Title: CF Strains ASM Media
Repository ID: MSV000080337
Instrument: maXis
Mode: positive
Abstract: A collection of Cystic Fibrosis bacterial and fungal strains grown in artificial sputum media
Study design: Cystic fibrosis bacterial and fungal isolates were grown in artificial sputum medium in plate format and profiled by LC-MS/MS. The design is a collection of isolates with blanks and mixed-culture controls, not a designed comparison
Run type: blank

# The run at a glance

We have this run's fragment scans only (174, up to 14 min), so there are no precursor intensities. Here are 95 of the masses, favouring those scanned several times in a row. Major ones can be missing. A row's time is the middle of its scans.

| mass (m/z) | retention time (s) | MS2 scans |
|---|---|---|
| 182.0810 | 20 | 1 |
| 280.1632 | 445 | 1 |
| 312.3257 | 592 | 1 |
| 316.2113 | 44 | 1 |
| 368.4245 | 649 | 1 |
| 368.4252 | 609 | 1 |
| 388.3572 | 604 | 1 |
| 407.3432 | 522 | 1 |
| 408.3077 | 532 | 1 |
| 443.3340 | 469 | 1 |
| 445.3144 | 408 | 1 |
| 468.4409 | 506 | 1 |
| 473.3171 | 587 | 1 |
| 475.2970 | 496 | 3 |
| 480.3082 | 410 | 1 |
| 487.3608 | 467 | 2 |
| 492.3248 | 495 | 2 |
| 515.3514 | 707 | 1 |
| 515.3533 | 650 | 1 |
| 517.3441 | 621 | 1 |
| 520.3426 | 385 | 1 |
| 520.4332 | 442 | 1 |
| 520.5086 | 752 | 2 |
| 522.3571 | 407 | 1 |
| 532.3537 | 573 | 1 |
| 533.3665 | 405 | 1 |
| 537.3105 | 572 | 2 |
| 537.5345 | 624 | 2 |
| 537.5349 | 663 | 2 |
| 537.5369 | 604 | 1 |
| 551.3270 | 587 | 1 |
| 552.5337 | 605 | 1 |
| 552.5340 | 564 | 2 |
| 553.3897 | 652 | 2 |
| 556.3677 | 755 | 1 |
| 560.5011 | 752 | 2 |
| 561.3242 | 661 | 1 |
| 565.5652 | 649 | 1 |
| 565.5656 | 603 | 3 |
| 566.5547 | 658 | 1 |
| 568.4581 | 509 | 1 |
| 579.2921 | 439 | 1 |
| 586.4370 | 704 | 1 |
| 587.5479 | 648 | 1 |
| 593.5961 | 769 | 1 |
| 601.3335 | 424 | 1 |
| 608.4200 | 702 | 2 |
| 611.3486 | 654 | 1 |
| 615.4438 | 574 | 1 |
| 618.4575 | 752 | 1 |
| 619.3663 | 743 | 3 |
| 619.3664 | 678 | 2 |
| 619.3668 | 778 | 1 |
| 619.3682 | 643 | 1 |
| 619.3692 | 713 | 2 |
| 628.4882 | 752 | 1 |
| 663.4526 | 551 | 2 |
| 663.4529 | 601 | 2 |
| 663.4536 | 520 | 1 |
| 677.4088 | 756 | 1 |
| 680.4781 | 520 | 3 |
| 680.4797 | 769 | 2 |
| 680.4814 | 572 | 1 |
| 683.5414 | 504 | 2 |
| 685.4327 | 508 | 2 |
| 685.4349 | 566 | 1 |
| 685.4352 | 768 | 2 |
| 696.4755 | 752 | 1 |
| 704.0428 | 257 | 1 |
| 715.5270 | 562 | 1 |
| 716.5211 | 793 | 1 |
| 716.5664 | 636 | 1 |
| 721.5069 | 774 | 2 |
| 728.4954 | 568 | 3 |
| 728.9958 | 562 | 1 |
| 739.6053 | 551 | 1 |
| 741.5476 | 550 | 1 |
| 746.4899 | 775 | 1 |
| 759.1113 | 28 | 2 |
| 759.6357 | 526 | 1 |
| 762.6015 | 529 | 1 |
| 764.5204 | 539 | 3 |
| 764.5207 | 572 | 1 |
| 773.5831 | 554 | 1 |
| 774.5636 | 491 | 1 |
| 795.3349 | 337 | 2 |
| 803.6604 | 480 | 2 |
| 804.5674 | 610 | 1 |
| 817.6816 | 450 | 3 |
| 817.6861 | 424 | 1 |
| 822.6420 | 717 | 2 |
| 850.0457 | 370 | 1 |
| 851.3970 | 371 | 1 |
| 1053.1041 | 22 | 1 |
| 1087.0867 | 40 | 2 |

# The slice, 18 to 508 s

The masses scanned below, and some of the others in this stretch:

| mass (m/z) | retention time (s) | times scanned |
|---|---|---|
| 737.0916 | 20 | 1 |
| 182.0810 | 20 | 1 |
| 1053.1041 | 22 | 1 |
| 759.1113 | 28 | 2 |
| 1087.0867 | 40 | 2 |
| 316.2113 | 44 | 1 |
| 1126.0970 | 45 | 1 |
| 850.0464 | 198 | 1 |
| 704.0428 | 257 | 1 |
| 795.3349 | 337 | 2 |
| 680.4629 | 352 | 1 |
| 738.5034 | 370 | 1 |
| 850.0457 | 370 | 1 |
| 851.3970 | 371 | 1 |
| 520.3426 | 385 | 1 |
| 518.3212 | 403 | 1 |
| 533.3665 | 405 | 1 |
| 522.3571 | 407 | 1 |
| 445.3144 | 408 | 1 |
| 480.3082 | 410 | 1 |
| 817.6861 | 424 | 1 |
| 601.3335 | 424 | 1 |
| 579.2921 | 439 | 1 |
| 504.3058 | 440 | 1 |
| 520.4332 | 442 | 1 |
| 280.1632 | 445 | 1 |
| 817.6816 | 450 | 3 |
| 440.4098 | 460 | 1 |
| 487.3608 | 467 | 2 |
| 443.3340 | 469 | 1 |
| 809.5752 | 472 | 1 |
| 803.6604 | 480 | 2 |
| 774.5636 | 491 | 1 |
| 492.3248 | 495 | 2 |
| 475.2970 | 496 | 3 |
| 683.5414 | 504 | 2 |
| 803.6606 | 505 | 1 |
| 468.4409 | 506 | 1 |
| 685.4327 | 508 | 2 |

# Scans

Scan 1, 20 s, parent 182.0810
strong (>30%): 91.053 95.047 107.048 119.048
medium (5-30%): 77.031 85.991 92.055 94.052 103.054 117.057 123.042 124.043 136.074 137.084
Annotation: Mass differences fit C2H5NO2 to 107.048.

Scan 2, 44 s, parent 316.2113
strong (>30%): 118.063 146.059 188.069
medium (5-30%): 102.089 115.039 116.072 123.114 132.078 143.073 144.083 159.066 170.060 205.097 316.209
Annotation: Best ion formula, uncertain: C16H30NO5+. This spectrum alone may not be enough to confirm it.
Peak formulas, by exact mass: 115.039 C5H7O3+; 146.059 C9H8NO+; 159.066 C7H11O4+; 316.209 C16H30NO5+ precursor
Structure candidates for C16H29NO5 [M+H]+, most likely first: COC(=O)CCC(=O)OCCN1C(C)(C)CC(O)CC1(C)C: 0.27; C=C(CC(=O)OC)OOCCN1C(C)(C)CC(O)CC1(C)C: 0.03; other: 0.70

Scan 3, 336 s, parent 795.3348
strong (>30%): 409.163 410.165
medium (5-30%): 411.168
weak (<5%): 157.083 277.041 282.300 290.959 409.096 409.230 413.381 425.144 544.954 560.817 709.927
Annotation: Best ion formula, uncertain: C44H52NaO12+. This ion alone may not settle the call.

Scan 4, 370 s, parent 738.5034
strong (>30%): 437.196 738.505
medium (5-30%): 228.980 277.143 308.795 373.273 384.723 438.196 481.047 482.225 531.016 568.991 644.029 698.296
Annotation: Best ion formula, uncertain: C41H73NO8P+.
Peak formulas, by exact mass: 277.143 C16H21O4+; 373.273 C24H37O3+; 738.505 C41H73NO8P+ precursor

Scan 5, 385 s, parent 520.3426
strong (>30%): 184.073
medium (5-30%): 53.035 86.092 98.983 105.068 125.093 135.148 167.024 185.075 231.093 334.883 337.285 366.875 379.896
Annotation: Tentatively the lipid LPC 18:2 (C26H50NO7P, [M+H]+).
Peak formulas, by exact mass: 98.983 H4O4P+; 184.073 C5H15NO4P+; 337.285 C18H42O3P+

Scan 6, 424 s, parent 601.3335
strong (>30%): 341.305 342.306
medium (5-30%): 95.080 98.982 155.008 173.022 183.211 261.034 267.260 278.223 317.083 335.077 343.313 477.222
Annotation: Likely the lipid LPI 18:0 (C27H53O12P, [M+H]+).
Peak formulas, by exact mass: 173.022 C3H10O6P+; 183.211 C13H27+; 341.305 C21H41O3+

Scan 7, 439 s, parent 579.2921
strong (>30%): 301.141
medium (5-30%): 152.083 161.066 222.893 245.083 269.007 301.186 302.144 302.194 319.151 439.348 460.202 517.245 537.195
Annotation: Best ion formula, uncertain: C32H44NaO8+. A better scan would help confirm this.
Peak formulas, by exact mass: 245.083 C14H13O4+

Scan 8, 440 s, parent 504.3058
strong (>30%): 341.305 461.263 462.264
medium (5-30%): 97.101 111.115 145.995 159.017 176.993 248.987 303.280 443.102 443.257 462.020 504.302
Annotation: Tentatively the lipid LPE 18:0 (C23H48NO7P, [M+Na]+).
Peak formulas, by exact mass: 97.101 C7H13+; 341.305 C21H41O3+; 443.257 C21H41NaO6P+ loss of C2H7NO; 461.263 C21H43NaO7P+ loss of C2H5N; 504.302 C23H48NNaO7P+ precursor

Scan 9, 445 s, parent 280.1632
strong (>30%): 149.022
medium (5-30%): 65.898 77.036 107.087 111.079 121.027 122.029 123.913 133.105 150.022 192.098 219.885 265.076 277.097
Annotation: Small ions: 107.087 C8H11+.

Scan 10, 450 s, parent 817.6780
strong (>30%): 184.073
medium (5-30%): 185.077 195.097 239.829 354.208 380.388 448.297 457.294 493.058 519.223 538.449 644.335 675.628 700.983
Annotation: Tentatively the lipid PC O-38:2 (C46H90NO7P, [M+NH4]+).
Peak formulas, by exact mass: 184.073 C5H15NO4P+; 380.388 C25H50NO+

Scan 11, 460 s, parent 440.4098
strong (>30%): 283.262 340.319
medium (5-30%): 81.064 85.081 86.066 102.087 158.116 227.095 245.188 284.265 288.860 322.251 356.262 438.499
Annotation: Best ion formula, uncertain: C27H54NO3+. Some main peaks are unassigned, so the spectrum may be mixed.

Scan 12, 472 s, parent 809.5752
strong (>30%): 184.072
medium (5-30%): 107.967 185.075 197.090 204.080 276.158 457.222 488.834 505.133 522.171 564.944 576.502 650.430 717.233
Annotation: Best ion formula, uncertain: C42H83NO11P+. The selected precursor is its M+1 isotope peak.

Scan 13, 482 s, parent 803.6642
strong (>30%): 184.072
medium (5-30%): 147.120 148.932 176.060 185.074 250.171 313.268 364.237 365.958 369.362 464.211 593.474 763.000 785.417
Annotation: Best ion formula, uncertain: C45H92N2O7P+.
Peak formulas, by exact mass: 184.072 C5H15NO4P+

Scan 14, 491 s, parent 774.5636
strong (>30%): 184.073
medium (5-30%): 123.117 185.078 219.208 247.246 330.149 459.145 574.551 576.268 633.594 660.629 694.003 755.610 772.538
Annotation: Best ion formula, uncertain: C42H81NO9P+.

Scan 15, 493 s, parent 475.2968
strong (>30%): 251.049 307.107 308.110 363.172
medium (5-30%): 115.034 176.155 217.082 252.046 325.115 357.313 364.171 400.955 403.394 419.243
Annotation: Best ion formula, uncertain: C28H44O4P+.

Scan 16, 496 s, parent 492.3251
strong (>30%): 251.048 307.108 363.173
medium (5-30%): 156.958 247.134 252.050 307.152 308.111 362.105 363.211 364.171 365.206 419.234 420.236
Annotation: Best ion formula, uncertain: C30H42N3O3+. A better scan would help confirm this.
Peak formulas, by exact mass: 247.134 C15H19O3+; 307.108 C18H15N2O3+; 363.173 C22H23N2O3+; 363.211 C28H27+; 419.234 C26H31N2O3+ loss of C4H11N

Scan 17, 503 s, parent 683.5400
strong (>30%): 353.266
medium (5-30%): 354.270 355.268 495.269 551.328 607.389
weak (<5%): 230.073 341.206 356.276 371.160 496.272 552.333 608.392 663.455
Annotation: The ion is C38H76NaO8+. A better scan would help confirm this.

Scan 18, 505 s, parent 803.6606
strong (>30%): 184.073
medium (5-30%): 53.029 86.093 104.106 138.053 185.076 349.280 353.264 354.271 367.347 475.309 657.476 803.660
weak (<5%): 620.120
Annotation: Best ion formula, uncertain: C45H92N2O7P+.
Peak formulas, by exact mass: 104.106 C5H14NO+; 184.073 C5H15NO4P+; 803.660 C45H92N2O7P+ precursor

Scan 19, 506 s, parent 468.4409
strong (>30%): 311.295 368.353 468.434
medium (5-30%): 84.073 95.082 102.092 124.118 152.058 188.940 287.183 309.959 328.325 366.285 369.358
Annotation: Best ion formula, uncertain: C29H58NO3+.
Peak formulas, by exact mass: 102.092 C5H12NO+; 311.295 C20H39O2+; 368.353 C23H46NO2+

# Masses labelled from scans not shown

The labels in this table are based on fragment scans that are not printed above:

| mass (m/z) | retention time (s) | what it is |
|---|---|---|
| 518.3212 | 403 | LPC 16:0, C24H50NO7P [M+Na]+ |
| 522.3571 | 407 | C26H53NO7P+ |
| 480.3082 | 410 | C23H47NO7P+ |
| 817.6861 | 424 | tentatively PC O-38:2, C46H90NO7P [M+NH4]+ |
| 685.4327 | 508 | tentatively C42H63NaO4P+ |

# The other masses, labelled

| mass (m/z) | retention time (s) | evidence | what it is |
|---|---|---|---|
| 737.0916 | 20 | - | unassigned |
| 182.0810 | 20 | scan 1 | unassigned |
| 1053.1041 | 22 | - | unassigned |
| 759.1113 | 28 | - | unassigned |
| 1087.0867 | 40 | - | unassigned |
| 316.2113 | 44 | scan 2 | tentatively C16H30NO5+ |
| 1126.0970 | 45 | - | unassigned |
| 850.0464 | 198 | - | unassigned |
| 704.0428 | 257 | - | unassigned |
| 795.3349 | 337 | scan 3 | tentatively C44H52NaO12+ |
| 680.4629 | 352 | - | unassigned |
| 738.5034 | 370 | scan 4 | tentatively C41H73NO8P+ |
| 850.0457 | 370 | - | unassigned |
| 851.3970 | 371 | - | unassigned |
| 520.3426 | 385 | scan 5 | tentatively LPC 18:2, C26H50NO7P [M+H]+ |
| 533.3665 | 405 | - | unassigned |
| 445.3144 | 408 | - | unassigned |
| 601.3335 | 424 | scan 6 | likely LPI 18:0, C27H53O12P [M+H]+ |
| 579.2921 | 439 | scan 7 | tentatively C32H44NaO8+ |
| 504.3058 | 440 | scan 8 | tentatively LPE 18:0, C23H48NO7P [M+Na]+ |
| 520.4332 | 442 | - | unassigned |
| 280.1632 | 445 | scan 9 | unassigned |
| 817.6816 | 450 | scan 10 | tentatively PC O-38:2, C46H90NO7P [M+NH4]+ |
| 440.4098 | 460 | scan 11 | tentatively C27H54NO3+ (the spectrum may be mixed) |
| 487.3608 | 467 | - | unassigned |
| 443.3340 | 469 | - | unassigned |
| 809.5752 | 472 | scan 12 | perhaps an isotope peak of C42H83NO11P+ |
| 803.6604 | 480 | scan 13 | tentatively C45H92N2O7P+ |
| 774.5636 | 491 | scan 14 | tentatively C42H81NO9P+ |
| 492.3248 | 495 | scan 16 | tentatively C30H42N3O3+ |
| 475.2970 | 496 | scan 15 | tentatively C28H44O4P+ |
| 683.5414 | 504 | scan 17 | probably C38H76NaO8+ |
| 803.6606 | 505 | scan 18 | tentatively C45H92N2O7P+ |
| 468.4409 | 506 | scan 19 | tentatively C29H58NO3+ |